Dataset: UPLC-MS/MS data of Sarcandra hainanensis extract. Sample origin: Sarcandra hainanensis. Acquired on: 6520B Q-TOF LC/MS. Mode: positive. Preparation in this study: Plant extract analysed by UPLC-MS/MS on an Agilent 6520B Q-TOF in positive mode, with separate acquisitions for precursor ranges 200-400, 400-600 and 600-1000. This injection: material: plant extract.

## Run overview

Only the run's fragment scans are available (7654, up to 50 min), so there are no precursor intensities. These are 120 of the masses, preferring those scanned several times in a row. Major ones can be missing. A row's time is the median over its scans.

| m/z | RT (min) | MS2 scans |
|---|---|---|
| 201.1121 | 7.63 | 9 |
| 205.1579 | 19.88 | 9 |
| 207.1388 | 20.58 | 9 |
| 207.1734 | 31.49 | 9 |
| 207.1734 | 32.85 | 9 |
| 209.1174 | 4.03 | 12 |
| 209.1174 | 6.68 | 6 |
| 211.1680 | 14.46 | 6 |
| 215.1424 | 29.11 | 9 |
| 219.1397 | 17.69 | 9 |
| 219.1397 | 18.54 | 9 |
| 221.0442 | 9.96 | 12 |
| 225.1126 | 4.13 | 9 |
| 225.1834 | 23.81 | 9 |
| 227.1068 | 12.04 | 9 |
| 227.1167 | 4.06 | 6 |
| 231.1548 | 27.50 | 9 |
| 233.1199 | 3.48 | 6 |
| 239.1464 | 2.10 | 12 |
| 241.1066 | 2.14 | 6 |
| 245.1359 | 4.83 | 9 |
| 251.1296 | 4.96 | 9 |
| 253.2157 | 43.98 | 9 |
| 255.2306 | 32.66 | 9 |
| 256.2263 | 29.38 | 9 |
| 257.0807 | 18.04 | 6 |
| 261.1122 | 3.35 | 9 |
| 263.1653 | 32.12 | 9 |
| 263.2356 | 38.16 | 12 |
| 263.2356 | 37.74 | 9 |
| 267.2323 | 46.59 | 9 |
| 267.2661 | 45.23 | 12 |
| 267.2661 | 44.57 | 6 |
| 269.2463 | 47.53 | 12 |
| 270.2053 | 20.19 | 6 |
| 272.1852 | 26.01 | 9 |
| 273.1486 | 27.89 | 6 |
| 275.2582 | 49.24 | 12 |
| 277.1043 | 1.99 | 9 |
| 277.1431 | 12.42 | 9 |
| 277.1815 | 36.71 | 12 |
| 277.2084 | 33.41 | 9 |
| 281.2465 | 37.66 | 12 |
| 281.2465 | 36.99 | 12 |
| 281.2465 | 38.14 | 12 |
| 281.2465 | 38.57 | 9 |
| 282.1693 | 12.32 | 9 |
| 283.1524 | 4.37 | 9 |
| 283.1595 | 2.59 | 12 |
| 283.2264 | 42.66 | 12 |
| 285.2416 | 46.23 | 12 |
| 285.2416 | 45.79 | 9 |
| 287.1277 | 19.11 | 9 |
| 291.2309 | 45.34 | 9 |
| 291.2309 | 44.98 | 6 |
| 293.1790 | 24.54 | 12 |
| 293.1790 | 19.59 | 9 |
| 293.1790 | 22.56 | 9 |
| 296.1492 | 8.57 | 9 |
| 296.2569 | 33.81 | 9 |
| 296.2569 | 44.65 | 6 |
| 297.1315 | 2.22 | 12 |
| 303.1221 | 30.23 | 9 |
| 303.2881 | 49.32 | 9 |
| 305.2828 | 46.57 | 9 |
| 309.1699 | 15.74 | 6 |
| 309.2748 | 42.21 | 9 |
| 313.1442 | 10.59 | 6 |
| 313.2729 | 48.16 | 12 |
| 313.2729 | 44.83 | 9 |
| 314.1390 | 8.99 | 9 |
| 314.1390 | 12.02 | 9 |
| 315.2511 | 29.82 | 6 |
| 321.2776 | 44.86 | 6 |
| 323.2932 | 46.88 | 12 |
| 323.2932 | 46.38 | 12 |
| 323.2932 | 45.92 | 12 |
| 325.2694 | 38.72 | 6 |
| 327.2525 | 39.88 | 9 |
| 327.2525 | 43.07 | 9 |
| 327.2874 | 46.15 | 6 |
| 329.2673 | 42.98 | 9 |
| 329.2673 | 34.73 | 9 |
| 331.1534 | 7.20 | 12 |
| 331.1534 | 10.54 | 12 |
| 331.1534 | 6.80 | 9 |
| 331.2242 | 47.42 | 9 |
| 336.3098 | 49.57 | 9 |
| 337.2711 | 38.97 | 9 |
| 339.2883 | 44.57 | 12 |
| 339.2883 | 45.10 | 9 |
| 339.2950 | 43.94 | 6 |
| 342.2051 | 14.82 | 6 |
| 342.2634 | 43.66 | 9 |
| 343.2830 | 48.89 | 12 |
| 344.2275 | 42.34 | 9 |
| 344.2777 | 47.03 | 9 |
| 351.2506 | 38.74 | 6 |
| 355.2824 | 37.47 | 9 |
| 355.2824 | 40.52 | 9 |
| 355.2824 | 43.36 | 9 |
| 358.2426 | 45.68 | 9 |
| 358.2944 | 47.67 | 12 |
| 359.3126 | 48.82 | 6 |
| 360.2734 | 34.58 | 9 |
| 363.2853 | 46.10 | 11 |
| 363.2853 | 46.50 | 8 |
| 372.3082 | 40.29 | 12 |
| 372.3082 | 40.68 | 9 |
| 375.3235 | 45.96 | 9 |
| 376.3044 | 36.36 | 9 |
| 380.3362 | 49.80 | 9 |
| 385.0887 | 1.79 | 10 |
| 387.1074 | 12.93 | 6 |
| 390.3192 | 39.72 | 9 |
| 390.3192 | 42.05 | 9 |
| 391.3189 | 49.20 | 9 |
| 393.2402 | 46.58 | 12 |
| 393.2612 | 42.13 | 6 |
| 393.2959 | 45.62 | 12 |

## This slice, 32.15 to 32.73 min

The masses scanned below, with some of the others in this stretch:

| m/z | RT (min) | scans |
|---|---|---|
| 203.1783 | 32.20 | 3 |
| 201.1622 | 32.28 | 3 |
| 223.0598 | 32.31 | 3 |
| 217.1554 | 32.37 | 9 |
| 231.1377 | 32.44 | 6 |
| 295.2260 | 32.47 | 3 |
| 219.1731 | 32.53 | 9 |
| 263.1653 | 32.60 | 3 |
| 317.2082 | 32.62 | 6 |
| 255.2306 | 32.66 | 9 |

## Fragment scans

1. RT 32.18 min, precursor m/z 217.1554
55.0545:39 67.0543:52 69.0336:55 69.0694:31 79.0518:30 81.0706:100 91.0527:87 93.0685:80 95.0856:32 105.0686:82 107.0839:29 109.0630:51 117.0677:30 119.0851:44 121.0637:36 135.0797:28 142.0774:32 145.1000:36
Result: Best ion formula, uncertain: C15H21O+. This scan alone may not settle the call.
Fragment ions: 135.0797 = C9H11O+ | 121.0637 = C8H9O+ | 119.0851 = C9H11+ | 109.0630 = C7H9O+ | 107.0839 = C8H11+ | 105.0686 = C8H9+ | 95.0856 = C7H11+ | 93.0685 = C7H9+ | 91.0527 = C7H7+ | 81.0706 = C6H9+ | 69.0694 = C5H9+ | 69.0336 = C4H5O+ | 67.0543 = C5H7+ | 55.0545 = C4H7+

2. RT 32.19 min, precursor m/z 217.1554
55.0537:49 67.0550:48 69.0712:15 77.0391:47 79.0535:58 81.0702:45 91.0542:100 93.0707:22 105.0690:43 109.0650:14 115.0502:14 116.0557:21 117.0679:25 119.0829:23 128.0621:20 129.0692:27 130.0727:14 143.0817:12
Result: Best ion formula, uncertain: C15H21O+. This scan alone may not settle the call.
Fragment ions: 117.0679 = C9H9+ | 109.0650 = C7H9O+ | 105.0690 = C8H9+ | 93.0707 = C7H9+ | 91.0542 = C7H7+ | 81.0702 = C6H9+ | 79.0535 = C6H7+ | 77.0391 = C6H5+ | 67.0550 = C5H7+ | 55.0537 = C4H7+

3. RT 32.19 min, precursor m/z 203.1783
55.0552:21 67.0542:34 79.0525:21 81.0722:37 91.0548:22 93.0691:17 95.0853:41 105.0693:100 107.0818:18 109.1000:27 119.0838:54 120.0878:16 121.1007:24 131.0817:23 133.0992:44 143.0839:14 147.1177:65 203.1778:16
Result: Ion formula C15H23+; adduct and structure open.
Fragment ions: 203.1778 = C15H23+ precursor | 119.0838 = C9H11+ | 109.1000 = C8H13+ | 105.0693 = C8H9+ | 95.0853 = C7H11+ | 93.0691 = C7H9+ | 91.0548 = C7H7+ | 79.0525 = C6H7+ | 67.0542 = C5H7+ | 55.0552 = C4H7+

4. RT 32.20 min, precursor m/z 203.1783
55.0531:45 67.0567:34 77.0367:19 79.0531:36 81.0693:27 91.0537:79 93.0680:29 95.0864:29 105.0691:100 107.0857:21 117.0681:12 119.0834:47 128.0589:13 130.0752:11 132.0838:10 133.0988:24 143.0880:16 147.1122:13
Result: Ion formula C15H23+; adduct and structure open.
Fragment ions: 117.0681 = C9H9+ | 107.0857 = C8H11+ | 105.0691 = C8H9+ | 95.0864 = C7H11+ | 93.0680 = C7H9+ | 91.0537 = C7H7+ | 81.0693 = C6H9+ | 79.0531 = C6H7+ | 77.0367 = C6H5+ | 55.0531 = C4H7+

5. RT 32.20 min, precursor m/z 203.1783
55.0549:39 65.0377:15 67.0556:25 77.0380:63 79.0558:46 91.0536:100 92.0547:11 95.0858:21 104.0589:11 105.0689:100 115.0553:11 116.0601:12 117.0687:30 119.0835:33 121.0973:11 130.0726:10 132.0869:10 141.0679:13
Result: Ion formula C15H23+; adduct and structure open.
Fragment ions: 119.0835 = C9H11+ | 117.0687 = C9H9+ | 105.0689 = C8H9+ | 95.0858 = C7H11+ | 91.0536 = C7H7+ | 77.0380 = C6H5+ | 65.0377 = C5H5+ | 55.0549 = C4H7+

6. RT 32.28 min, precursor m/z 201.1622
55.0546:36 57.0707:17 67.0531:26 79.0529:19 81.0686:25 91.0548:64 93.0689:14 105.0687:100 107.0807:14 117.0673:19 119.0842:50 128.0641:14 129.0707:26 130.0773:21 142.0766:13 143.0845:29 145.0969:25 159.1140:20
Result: Ion formula C15H21+; adduct and structure open.
Fragment ions: 143.0845 = C11H11+ | 119.0842 = C9H11+ | 105.0687 = C8H9+ | 93.0689 = C7H9+ | 91.0548 = C7H7+ | 81.0686 = C6H9+ | 79.0529 = C6H7+ | 67.0531 = C5H7+ | 57.0707 = C4H9+ | 55.0546 = C4H7+

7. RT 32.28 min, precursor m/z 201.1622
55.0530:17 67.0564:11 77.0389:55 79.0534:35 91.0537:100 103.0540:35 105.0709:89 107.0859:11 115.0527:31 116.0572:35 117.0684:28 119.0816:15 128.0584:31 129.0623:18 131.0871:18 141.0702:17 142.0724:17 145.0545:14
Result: Ion formula C15H21+; adduct and structure open.
Fragment ions: 117.0684 = C9H9+ | 115.0527 = C9H7+ | 107.0859 = C8H11+ | 105.0709 = C8H9+ | 103.0540 = C8H7+ | 91.0537 = C7H7+ | 79.0534 = C6H7+ | 77.0389 = C6H5+ | 55.0530 = C4H7+

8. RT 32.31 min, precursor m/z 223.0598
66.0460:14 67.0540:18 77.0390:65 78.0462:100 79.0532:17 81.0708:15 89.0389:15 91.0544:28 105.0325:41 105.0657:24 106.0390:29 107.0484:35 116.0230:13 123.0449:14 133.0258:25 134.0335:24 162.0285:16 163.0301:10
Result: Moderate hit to Isofraxidin, COc1cc2ccc(=O)oc2c(OC)c1O; C11H10O5 as [M+H]+. The formula is firmer than the structure. Ambiguous: Fraxidin (COc1cc2ccc(=O)oc2c(O)c1OC) fits too.
Fragment ions: 123.0449 = C7H7O2+ | 107.0484 = C7H7O+ | 105.0325 = C7H5O+ | 89.0389 = C7H5+ | 79.0532 = C6H7+ | 77.0390 = C6H5+

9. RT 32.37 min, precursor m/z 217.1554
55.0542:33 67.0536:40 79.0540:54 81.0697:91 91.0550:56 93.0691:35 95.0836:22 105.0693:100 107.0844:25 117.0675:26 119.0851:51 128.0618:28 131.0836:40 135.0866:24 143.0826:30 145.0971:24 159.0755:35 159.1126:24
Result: Ion formula C15H21O+; adduct and structure open.
Fragment ions: 119.0851 = C9H11+ | 107.0844 = C8H11+ | 105.0693 = C8H9+ | 95.0836 = C7H11+ | 93.0691 = C7H9+ | 91.0550 = C7H7+ | 81.0697 = C6H9+ | 79.0540 = C6H7+ | 67.0536 = C5H7+ | 55.0542 = C4H7+

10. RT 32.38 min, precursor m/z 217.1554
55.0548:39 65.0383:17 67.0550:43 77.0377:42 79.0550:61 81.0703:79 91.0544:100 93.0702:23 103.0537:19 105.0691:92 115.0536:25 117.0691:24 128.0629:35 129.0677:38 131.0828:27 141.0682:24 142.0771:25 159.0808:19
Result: Ion formula C15H21O+; adduct and structure open.
Fragment ions: 159.0808 = C11H11O+ | 117.0691 = C9H9+ | 115.0536 = C9H7+ | 105.0691 = C8H9+ | 103.0537 = C8H7+ | 93.0702 = C7H9+ | 91.0544 = C7H7+ | 81.0703 = C6H9+ | 79.0550 = C6H7+ | 77.0377 = C6H5+ | 67.0550 = C5H7+ | 65.0383 = C5H5+ | 55.0548 = C4H7+

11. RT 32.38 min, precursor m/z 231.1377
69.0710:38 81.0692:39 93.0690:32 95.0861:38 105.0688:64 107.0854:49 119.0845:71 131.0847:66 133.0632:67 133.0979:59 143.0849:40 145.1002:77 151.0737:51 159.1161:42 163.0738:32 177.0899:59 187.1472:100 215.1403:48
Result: Ion formula C15H19O2+; adduct and structure open.
Fragment ions: 187.1472 = C14H19+ | 177.0899 = C11H13O2+ | 163.0738 = C10H11O2+ | 159.1161 = C12H15+ | 151.0737 = C9H11O2+ | 143.0849 = C11H11+ | 133.0632 = C9H9O+ | 119.0845 = C9H11+ | 107.0854 = C8H11+ | 105.0688 = C8H9+ | 95.0861 = C7H11+ | 93.0690 = C7H9+ | 81.0692 = C6H9+ | 69.0710 = C5H9+

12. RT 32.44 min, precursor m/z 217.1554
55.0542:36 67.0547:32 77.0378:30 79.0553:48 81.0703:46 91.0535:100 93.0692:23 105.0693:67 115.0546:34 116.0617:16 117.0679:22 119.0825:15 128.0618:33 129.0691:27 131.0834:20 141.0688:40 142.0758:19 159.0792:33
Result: Ion formula C15H21O+; adduct and structure open.
Fragment ions: 159.0792 = C11H11O+ | 117.0679 = C9H9+ | 115.0546 = C9H7+ | 105.0693 = C8H9+ | 93.0692 = C7H9+ | 91.0535 = C7H7+ | 81.0703 = C6H9+ | 79.0553 = C6H7+ | 77.0378 = C6H5+ | 67.0547 = C5H7+ | 55.0542 = C4H7+

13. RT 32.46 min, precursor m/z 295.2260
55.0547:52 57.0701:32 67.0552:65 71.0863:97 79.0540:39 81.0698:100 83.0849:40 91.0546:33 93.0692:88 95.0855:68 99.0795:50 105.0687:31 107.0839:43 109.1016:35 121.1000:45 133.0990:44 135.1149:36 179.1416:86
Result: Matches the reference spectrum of FA 18:3;O: C18H30O3, ion [M+H]+. (fatty acid).
Fragment ions: 179.1416 = C12H19O+ | 135.1149 = C10H15+ | 109.1016 = C8H13+ | 107.0839 = C8H11+ | 105.0687 = C8H9+ | 99.0795 = C6H11O+ | 95.0855 = C7H11+ | 93.0692 = C7H9+ | 91.0546 = C7H7+ | 83.0849 = C6H11+ | 81.0698 = C6H9+ | 79.0540 = C6H7+ | 71.0863 = C5H11+ | 67.0552 = C5H7+ | 57.0701 = C4H9+ | 55.0547 = C4H7+

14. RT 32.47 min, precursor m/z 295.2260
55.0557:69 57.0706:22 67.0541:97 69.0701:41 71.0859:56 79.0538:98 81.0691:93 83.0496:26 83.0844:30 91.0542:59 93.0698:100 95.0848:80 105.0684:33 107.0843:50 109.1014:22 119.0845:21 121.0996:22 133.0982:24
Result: Likely formula C18H30O3 ([M+H]+, ion C18H31O3+).
Fragment ions: 119.0845 = C9H11+ | 109.1014 = C8H13+ | 107.0843 = C8H11+ | 105.0684 = C8H9+ | 95.0848 = C7H11+ | 93.0698 = C7H9+ | 91.0542 = C7H7+ | 83.0844 = C6H11+ | 83.0496 = C5H7O+ | 81.0691 = C6H9+ | 79.0538 = C6H7+ | 71.0859 = C5H11+ | 69.0701 = C5H9+ | 67.0541 = C5H7+ | 57.0706 = C4H9+

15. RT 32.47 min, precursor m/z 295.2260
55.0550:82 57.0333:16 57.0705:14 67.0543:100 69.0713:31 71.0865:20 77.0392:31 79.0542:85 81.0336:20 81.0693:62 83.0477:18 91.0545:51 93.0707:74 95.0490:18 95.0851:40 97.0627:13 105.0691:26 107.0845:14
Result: Likely formula C18H30O3 ([M+H]+, ion C18H31O3+).
Fragment ions: 107.0845 = C8H11+ | 105.0691 = C8H9+ | 95.0851 = C7H11+ | 95.0490 = C6H7O+ | 93.0707 = C7H9+ | 91.0545 = C7H7+ | 83.0477 = C5H7O+ | 81.0693 = C6H9+ | 81.0336 = C5H5O+ | 79.0542 = C6H7+ | 77.0392 = C6H5+ | 71.0865 = C5H11+ | 67.0543 = C5H7+ | 57.0705 = C4H9+ | 57.0333 = C3H5O+ | 55.0550 = C4H7+

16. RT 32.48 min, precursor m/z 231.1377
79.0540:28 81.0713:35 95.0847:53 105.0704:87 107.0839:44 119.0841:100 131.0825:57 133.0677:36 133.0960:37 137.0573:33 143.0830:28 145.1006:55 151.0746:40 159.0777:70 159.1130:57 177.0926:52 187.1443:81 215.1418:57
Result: Ion formula C15H19O2+; adduct and structure open.

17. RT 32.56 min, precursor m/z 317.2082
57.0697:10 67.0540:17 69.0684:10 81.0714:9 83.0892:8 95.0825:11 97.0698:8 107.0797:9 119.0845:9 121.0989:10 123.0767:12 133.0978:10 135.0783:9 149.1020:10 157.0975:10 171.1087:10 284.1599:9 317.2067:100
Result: Ion formula C18H30NaO3+; adduct and structure open. Another ion of the same compound would help confirm this.

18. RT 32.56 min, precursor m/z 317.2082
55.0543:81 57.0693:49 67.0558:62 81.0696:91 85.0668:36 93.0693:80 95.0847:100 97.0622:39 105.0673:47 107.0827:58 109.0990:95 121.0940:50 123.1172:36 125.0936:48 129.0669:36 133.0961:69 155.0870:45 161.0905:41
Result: Ion formula C18H30NaO3+; adduct and structure open. Another ion of the same compound would help confirm this.
Fragment ions: 125.0936 = C6H14NaO+ | 123.1172 = C9H15+ | 97.0622 = C4H10NaO+ | 95.0847 = C7H11+ | 93.0693 = C7H9+ | 81.0696 = C6H9+ | 57.0693 = C4H9+ | 55.0543 = C4H7+

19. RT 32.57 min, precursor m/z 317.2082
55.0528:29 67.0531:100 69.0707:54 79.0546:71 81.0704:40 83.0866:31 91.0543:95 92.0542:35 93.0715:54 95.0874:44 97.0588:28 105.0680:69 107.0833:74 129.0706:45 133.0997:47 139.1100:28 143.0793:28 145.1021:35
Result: Ion formula C18H30NaO3+; adduct and structure open. Another ion of the same compound would help confirm this.
Fragment ions: 91.0543 = C7H7+ | 83.0866 = C6H11+ | 81.0704 = C6H9+ | 79.0546 = C6H7+ | 69.0707 = C5H9+ | 67.0531 = C5H7+ | 55.0528 = C4H7+

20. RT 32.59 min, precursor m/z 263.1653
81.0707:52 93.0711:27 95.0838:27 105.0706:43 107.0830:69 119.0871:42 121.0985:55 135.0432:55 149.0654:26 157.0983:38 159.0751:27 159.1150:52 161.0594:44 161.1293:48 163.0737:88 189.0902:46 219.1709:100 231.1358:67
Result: Ion formula C16H23O3+; adduct and structure open. This scan alone may not settle the call. Much of the strong signal is not assigned to this ion.

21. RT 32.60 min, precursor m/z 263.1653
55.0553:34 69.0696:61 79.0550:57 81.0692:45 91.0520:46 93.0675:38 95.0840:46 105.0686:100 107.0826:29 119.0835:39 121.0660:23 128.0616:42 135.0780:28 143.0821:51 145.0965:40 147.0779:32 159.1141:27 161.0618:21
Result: Ion formula C16H23O3+; adduct and structure open. This scan alone may not settle the call.

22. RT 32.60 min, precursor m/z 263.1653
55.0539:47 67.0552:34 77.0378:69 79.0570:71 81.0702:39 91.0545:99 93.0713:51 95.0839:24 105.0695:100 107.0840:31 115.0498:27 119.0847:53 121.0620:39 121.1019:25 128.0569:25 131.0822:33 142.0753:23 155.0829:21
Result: Likely formula C16H22O3 ([M+H]+, ion C16H23O3+).
Fragment ions: 119.0847 = C9H11+ | 107.0840 = C8H11+ | 105.0695 = C8H9+ | 95.0839 = C7H11+ | 91.0545 = C7H7+ | 81.0702 = C6H9+ | 77.0378 = C6H5+ | 67.0552 = C5H7+ | 55.0539 = C4H7+

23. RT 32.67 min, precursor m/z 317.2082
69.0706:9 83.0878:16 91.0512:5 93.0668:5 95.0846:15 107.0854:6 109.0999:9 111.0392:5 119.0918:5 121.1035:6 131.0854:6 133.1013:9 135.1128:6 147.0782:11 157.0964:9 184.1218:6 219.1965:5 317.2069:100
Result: Best ion formula, uncertain: C20H29O3+. This scan alone may not settle the call.

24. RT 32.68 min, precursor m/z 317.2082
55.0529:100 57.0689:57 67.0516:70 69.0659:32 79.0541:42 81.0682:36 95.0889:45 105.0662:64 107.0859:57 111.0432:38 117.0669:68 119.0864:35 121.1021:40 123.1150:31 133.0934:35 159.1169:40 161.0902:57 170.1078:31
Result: Ion formula C18H30NaO3+; adduct and structure open. Another ion of the same compound would help confirm this.
Fragment ions: 159.1169 = C12H15+ | 119.0864 = C9H11+ | 111.0432 = C6H7O2+ | 107.0859 = C8H11+ | 79.0541 = C6H7+ | 57.0689 = C4H9+ | 55.0529 = C4H7+

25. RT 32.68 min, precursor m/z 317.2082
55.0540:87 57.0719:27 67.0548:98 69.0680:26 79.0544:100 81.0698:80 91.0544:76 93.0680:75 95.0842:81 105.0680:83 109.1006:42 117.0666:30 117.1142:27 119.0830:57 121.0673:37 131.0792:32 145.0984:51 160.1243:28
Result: Ion formula C18H30NaO3+; adduct and structure open. Another ion of the same compound would help confirm this.
Fragment ions: 109.1006 = C8H13+ | 91.0544 = C7H7+ | 81.0698 = C6H9+ | 79.0544 = C6H7+ | 69.0680 = C5H9+ | 67.0548 = C5H7+ | 55.0540 = C4H7+

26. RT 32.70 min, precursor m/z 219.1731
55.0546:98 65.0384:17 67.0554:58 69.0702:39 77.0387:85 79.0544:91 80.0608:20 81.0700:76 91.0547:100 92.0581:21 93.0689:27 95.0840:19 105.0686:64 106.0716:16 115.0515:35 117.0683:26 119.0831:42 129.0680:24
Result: Ion formula C15H23O+; adduct and structure open. Likely class: Prenol lipids.
Fragment ions: 117.0683 = C9H9+ | 105.0686 = C8H9+ | 95.0840 = C7H11+ | 93.0689 = C7H9+ | 91.0547 = C7H7+ | 81.0700 = C6H9+ | 79.0544 = C6H7+ | 77.0387 = C6H5+ | 69.0702 = C5H9+ | 67.0554 = C5H7+ | 65.0384 = C5H5+ | 55.0546 = C4H7+

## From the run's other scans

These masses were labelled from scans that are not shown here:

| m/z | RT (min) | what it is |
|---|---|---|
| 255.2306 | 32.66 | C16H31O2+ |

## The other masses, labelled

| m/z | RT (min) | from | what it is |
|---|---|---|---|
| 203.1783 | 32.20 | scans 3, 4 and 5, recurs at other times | C15H23+ (perhaps background, or a peak's tail) |
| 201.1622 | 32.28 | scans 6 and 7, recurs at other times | C15H21+ (perhaps background, or a peak's tail) |
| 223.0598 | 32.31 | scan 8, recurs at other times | tentatively Isofraxidin or an isomer, C11H10O5 [M+H]+ (perhaps background, or a peak's tail) |
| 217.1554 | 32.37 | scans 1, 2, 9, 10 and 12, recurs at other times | tentatively C15H21O+ (perhaps background, or a peak's tail) |
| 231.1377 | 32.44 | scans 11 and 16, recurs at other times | C15H19O2+ (perhaps background, or a peak's tail) |
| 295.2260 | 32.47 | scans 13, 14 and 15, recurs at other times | putatively FA 18:3;O, C18H30O3 [M+H]+ (perhaps background, or a peak's tail) |
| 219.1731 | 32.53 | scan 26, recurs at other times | C15H23O+ (perhaps background, or a peak's tail) |
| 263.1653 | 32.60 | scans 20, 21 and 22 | probably C16H22O3 [M+H]+ |
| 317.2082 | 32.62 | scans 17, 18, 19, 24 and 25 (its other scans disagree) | probably C18H30NaO3+ |